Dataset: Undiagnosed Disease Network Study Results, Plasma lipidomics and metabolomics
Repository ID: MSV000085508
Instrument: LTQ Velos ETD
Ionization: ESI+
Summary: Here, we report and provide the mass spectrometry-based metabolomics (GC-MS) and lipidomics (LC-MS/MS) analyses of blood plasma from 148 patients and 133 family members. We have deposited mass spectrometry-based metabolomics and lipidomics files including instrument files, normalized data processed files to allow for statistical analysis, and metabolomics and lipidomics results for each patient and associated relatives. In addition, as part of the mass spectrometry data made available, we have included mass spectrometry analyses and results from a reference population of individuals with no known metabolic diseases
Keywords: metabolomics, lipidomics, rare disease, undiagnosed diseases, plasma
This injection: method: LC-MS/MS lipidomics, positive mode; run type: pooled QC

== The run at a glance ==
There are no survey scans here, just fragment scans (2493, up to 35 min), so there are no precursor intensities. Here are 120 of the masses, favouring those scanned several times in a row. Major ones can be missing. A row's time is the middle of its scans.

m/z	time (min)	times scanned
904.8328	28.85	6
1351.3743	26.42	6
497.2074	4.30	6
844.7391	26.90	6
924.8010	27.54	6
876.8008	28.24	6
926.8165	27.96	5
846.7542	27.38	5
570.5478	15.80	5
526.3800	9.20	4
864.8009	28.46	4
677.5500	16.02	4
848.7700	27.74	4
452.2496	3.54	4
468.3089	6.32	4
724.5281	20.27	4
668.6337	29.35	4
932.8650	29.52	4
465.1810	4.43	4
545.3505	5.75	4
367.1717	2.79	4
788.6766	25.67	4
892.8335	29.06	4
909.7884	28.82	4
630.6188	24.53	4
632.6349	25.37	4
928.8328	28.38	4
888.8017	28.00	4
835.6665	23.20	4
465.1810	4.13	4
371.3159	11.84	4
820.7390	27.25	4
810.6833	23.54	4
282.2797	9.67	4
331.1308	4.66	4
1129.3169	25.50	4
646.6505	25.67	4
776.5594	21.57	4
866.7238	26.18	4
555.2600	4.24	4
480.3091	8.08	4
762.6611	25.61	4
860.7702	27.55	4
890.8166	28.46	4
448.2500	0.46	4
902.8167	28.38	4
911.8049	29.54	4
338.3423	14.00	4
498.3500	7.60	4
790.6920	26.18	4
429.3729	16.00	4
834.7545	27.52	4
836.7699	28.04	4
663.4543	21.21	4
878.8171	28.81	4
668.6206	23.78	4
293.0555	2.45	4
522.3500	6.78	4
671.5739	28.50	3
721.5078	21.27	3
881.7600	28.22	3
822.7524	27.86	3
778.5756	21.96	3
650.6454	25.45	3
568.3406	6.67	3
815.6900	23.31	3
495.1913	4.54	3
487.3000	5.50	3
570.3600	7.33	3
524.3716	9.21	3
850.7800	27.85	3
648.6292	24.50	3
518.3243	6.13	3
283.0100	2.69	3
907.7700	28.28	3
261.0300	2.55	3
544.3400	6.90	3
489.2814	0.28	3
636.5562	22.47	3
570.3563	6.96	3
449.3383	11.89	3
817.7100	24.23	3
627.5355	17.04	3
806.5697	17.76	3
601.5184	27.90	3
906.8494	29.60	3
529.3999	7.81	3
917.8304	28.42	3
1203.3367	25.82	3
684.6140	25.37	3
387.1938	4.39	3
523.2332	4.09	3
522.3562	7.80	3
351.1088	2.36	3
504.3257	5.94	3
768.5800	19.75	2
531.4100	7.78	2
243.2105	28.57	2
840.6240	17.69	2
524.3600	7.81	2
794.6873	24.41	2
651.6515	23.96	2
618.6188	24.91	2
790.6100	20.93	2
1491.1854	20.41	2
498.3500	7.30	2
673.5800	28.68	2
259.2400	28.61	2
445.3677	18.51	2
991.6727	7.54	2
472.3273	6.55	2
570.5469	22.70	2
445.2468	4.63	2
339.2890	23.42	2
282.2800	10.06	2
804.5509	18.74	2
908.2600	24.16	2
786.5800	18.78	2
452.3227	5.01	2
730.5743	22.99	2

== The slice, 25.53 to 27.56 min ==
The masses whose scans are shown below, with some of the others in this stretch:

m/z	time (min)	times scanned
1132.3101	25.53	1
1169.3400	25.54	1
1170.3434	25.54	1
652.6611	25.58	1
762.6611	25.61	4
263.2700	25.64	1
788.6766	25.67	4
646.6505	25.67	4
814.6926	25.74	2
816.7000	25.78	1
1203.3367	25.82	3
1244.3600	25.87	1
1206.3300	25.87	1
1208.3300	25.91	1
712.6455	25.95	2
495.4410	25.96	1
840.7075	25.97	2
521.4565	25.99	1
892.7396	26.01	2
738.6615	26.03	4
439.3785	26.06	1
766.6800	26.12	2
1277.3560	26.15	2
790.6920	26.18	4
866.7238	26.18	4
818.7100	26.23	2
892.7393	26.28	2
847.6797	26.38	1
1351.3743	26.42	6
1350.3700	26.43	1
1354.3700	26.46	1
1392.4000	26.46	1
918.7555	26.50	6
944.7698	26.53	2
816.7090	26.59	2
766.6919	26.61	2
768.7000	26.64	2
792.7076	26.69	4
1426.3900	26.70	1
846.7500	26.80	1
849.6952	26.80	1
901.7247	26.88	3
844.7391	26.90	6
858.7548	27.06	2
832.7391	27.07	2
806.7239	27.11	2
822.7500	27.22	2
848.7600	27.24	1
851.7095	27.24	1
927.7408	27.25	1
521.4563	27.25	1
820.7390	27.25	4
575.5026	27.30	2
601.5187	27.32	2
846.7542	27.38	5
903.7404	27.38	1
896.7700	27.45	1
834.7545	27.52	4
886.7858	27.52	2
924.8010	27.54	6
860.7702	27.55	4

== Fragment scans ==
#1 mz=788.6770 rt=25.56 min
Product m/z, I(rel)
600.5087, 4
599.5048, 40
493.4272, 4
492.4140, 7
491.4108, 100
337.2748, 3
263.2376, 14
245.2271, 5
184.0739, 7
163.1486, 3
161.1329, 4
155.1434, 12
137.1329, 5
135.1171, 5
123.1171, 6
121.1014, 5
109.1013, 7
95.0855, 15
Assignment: Lipid: TG 46:4 (C49H86O6, [M+NH4]+). Only the total of carbons and double bonds is known.
Peak formulas, by exact mass:
- 95.0855 C7H11+
- 109.1013 C8H13+
- 121.1014 C9H13+
- 123.1171 C9H15+
- 135.1171 C10H15+
- 137.1329 C10H17+
- 155.1434 C10H19O+
- 245.2271 C18H29+
- 263.2376 C18H31O+
- 491.4108 C31H55O4+
- 599.5048 C39H67O4+

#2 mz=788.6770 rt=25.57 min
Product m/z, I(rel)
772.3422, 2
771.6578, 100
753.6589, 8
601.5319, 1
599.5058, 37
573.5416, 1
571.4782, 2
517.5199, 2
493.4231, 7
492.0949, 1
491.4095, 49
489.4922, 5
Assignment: Level 3: TG 46:4 | C49H86O6 | [M+NH4]+. Only the total of carbons and double bonds is known.
Peak formulas, by exact mass:
- 491.4095 C31H55O4+
- 599.5058 C39H67O4+

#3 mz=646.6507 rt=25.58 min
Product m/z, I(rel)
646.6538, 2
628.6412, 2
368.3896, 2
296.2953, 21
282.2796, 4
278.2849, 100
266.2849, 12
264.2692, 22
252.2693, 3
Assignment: Composition C43H84NO2+; not identified further. Likely class: Sphingolipids.
Peak formulas, by exact mass:
- 264.2692 C18H34N+
- 266.2849 C18H36N+
- 278.2849 C19H36N+
- 282.2796 C18H36NO+
- 296.2953 C19H38NO+
- 646.6538 C43H84NO2+ precursor

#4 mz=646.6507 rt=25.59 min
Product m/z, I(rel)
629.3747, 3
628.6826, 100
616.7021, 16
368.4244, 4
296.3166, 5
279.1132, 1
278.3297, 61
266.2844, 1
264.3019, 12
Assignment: Composition C43H84NO2+; not identified further. A better scan would help confirm this. Much of the strong signal is not assigned to this ion.

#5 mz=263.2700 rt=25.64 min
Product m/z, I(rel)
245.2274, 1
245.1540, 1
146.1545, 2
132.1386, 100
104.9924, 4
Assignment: Best ion formula, uncertain: C14H35N2O2+.
Peak formulas, by exact mass:
- 132.1386 C7H18NO+

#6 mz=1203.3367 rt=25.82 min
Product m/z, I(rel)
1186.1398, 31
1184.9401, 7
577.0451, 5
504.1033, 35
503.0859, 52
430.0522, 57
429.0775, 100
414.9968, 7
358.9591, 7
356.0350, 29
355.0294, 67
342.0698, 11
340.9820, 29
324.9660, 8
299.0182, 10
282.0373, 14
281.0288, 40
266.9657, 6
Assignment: Reads as siloxane background ion. A better scan would help confirm this.

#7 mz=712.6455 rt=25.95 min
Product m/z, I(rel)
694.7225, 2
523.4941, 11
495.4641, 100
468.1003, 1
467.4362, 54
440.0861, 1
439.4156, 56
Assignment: Best ion formula, uncertain: C43H86NO6+.
Peak formulas, by exact mass:
- 439.4156 C28H55O3+

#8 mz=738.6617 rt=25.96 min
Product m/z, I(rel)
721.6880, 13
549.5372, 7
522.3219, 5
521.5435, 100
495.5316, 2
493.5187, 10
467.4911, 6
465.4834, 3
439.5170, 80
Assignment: Composition C45H88NO6+; not identified further. A better scan would help confirm this. Much of the strong signal is not assigned to this ion.

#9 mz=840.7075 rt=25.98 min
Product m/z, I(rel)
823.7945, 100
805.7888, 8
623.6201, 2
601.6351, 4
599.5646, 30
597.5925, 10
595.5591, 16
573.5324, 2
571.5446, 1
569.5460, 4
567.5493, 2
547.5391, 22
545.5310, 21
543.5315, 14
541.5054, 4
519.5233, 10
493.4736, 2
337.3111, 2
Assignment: Best ion formula, uncertain: C53H94NO6+. A better scan would help confirm this. Much of the strong signal is not assigned to this ion.

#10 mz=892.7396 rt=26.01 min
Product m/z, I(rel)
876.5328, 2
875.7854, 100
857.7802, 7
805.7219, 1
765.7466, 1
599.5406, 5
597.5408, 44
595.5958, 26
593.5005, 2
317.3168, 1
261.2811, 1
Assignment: Composition C57H98NO6+; not identified further. A better scan would help confirm this. Much of the strong signal is not assigned to this ion.

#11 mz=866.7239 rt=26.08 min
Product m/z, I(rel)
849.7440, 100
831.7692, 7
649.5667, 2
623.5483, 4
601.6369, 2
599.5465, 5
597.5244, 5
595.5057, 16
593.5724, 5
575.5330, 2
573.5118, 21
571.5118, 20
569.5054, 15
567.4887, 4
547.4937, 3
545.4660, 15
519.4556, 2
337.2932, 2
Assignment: Best ion formula, uncertain: C55H96NO6+. Much of the strong signal is not assigned to this ion.

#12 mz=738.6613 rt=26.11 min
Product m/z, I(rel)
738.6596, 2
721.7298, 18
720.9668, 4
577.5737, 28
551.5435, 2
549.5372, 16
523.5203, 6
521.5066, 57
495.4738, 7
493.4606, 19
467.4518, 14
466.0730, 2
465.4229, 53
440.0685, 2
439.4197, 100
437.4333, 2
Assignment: Composition C45H88NO6+; not identified further. A better scan would help confirm this.

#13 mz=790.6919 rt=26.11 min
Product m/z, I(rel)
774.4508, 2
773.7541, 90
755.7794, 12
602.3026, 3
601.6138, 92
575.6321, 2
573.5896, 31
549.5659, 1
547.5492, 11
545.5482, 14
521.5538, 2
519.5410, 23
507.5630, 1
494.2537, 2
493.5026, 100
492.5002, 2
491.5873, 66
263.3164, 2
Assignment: Best ion formula, uncertain: C49H92NO6+.

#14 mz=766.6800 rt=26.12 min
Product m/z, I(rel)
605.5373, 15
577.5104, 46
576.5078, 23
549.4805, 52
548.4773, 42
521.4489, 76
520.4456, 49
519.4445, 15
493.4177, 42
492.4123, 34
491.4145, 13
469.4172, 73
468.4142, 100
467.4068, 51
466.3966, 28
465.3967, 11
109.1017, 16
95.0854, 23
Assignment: Low-mass fragments fit 109.1017 C8H13+, 95.0854 C7H11+. No formula scored well. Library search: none.

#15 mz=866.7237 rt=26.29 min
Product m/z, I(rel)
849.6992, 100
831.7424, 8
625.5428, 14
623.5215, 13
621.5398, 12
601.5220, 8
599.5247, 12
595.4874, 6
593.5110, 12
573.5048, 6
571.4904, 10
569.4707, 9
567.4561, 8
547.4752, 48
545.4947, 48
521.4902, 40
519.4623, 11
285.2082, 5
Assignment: Composition C55H96NO6+; not identified further.
Peak formulas, by exact mass:
- 519.4623 C30H63O6+
- 545.4947 C36H65O3+
- 573.5048 C41H65O+
- 599.5247 C36H71O6+
- 601.5220 C39H69O4+
- 625.5428 C38H73O6+
- 849.6992 C55H93O6+ (loss of NH3)

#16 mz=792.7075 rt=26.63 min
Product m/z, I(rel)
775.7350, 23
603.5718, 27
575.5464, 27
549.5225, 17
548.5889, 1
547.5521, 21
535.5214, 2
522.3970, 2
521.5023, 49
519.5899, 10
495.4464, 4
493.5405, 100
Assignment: Best ion formula, uncertain: C49H94NO6+.

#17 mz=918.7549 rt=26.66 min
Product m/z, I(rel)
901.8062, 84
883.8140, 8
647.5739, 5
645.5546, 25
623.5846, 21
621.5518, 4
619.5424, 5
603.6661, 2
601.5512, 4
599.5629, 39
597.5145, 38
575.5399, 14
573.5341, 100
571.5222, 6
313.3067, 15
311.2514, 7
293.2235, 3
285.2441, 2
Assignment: Best ion formula, uncertain: C59H100NO6+.
Peak formulas, by exact mass:
- 571.5222 C42H67+
- 597.5145 C39H67NO3+•
- 599.5629 C37H75O5+
- 647.5739 C45H75O2+

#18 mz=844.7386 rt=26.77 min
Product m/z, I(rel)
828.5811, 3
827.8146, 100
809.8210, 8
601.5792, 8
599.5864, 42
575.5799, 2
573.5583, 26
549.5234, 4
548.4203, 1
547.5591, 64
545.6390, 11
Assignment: Best ion formula, uncertain: C53H98NO6+. Much of the strong signal is not assigned to this ion.

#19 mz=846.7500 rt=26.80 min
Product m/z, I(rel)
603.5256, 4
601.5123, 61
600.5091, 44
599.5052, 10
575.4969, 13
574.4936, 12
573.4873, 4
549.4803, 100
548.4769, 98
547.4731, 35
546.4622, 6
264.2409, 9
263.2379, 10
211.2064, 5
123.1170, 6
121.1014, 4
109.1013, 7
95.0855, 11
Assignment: Composition C53H100NO6+; not identified further. A better scan would help confirm this.

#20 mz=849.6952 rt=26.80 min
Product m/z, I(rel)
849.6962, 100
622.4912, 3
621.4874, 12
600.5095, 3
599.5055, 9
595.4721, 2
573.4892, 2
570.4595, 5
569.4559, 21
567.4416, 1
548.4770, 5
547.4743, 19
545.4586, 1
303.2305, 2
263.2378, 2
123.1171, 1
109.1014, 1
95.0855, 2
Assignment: Best ion formula, uncertain: C53H94NaO6+.
Peak formulas, by exact mass:
- 95.0855 C7H11+
- 109.1014 C8H13+
- 123.1171 C9H15+
- 263.2378 C18H31O+
- 303.2305 C18H32NaO2+
- 545.4586 C35H61O4+
- 547.4743 C35H63O4+
- 599.5055 C39H67O4+
- 621.4874 C39H66NaO4+
- 849.6962 C53H94NaO6+ precursor

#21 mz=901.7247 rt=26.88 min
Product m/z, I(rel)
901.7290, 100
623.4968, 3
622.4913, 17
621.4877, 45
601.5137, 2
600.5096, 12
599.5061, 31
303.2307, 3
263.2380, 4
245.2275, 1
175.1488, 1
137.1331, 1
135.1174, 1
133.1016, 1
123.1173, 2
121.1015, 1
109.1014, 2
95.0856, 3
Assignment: Best ion formula, uncertain: C57H98NaO6+.
Peak formulas, by exact mass:
- 95.0856 C7H11+
- 263.2380 C18H31O+
- 303.2307 C18H32NaO2+
- 599.5061 C39H67O4+
- 901.7290 C57H98NaO6+ precursor

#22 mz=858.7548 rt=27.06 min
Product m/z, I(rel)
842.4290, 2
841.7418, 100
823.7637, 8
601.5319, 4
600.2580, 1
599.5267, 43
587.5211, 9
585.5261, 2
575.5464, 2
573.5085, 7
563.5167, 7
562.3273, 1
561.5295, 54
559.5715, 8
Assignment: Best ion formula, uncertain: C54H100NO6+. Much of the strong signal is not assigned to this ion.

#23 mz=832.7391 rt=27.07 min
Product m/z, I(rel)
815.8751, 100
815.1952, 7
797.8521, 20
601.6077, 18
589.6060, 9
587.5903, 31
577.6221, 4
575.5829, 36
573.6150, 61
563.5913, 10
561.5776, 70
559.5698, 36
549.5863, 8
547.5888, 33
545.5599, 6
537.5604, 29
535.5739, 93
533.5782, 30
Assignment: Best ion formula, uncertain: C52H98NO6+.

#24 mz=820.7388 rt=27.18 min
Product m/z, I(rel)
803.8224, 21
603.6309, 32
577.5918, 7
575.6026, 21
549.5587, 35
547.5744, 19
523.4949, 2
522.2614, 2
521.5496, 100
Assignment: Best ion formula, uncertain: C51H98NO6+.

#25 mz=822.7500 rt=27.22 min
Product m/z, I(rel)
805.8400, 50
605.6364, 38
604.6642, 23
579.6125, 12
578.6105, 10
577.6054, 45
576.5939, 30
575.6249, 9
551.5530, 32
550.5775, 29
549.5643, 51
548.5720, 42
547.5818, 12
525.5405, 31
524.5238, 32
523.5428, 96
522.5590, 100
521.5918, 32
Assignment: Best ion formula, uncertain: C51H100NO6+. A better scan would help confirm this.

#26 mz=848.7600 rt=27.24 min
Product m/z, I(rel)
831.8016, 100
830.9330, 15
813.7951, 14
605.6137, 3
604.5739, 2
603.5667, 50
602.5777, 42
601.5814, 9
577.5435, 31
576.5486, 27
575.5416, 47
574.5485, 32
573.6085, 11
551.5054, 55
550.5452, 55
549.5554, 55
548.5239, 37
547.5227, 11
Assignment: Best ion formula, uncertain: C53H100NO6+. The selected precursor is its M+2 isotope peak.

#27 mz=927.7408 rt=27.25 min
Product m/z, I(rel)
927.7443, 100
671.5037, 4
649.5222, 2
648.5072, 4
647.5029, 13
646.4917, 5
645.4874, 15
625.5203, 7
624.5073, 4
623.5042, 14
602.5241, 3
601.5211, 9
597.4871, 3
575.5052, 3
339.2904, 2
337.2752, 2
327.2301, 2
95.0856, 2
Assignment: Best ion formula, uncertain: C59H100NaO6+.
Peak formulas, by exact mass:
- 95.0856 C7H11+
- 327.2301 C20H32NaO2+
- 337.2752 C21H37O3+
- 339.2904 C21H39O3+
- 575.5052 C37H67O4+
- 601.5211 C39H69O4+
- 649.5222 C43H69O4+
- 671.5037 C43H68NaO4+
- 927.7443 C59H100NaO6+ precursor

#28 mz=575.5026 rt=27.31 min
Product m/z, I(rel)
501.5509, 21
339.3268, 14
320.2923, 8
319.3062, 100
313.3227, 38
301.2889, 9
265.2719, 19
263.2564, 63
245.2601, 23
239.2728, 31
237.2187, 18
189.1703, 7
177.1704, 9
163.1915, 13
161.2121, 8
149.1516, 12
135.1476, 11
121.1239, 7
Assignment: Best ion formula, uncertain: C37H67O4+.

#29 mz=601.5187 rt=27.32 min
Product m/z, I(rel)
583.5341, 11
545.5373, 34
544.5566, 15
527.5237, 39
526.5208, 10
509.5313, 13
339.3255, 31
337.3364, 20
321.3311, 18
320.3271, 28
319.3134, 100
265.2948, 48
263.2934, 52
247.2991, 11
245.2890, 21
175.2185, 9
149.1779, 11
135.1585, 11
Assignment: Best ion formula, uncertain: C39H69O4+. A better scan would help confirm this.

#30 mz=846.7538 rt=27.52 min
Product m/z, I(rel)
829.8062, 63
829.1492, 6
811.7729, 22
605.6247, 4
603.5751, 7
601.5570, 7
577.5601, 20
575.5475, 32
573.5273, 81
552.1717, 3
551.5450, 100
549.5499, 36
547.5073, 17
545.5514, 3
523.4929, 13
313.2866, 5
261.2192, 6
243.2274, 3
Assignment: Best ion formula, uncertain: C53H100NO6+.
Peak formulas, by exact mass:
- 547.5073 C36H67O3+
- 551.5450 C39H69N+•
- 573.5273 C38H69O3+
- 601.5570 C40H73O3+
- 603.5751 C40H75O3+

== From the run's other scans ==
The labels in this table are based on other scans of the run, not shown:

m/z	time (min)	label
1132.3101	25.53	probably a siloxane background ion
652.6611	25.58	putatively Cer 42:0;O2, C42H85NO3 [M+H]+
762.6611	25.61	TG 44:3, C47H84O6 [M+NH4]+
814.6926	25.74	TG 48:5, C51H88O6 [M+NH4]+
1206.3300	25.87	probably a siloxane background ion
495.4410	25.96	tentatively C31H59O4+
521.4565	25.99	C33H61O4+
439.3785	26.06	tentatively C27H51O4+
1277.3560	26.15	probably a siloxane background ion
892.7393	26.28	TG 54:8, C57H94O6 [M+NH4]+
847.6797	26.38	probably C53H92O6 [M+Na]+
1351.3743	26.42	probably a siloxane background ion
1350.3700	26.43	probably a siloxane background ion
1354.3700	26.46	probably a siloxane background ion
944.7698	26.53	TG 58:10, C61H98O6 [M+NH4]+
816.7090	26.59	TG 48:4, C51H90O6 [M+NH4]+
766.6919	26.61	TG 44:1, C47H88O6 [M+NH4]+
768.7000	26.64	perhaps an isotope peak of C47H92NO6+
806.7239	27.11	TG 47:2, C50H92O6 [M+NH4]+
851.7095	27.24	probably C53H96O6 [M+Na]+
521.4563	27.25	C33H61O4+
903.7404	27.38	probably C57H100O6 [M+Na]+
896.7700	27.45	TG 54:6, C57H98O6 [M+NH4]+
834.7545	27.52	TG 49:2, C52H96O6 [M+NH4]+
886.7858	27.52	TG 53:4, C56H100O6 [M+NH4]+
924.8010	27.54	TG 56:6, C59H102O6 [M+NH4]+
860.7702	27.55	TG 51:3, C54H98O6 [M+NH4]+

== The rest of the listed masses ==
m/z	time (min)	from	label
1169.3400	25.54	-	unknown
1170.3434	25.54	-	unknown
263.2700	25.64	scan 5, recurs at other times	tentatively C14H35N2O2+ (perhaps background, or a peak's tail)
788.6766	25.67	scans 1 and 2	TG 46:4, C49H86O6 [M+NH4]+
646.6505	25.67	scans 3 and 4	C43H84NO2+
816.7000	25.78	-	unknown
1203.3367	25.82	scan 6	probably a siloxane background ion
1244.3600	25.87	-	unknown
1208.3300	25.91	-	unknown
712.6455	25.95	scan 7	tentatively C43H86NO6+
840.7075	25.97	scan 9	tentatively C53H94NO6+ (the spectrum may be mixed)
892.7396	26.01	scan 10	probably C57H98NO6+ (the spectrum may be mixed)
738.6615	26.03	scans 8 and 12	probably C45H88NO6+ (the spectrum may be mixed)
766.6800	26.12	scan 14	unknown
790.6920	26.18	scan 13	tentatively C49H92NO6+
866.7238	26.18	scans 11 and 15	tentatively C55H96NO6+ (the spectrum may be mixed)
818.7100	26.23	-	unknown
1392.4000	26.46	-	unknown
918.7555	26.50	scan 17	tentatively C59H100NO6+
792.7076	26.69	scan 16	tentatively C49H94NO6+
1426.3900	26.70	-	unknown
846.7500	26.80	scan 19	probably C53H100NO6+
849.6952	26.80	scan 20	tentatively C53H94NaO6+
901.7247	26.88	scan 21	tentatively C57H98NaO6+
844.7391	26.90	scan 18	tentatively C53H98NO6+ (the spectrum may be mixed)
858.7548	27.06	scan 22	tentatively C54H100NO6+ (the spectrum may be mixed)
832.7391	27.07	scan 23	tentatively C52H98NO6+
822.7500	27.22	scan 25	tentatively C51H100NO6+
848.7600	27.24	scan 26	perhaps an isotope peak of C53H100NO6+
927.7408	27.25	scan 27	tentatively C59H100NaO6+
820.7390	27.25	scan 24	tentatively C51H98NO6+
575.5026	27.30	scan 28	tentatively C37H67O4+
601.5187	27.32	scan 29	tentatively C39H69O4+
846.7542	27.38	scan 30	tentatively C53H100NO6+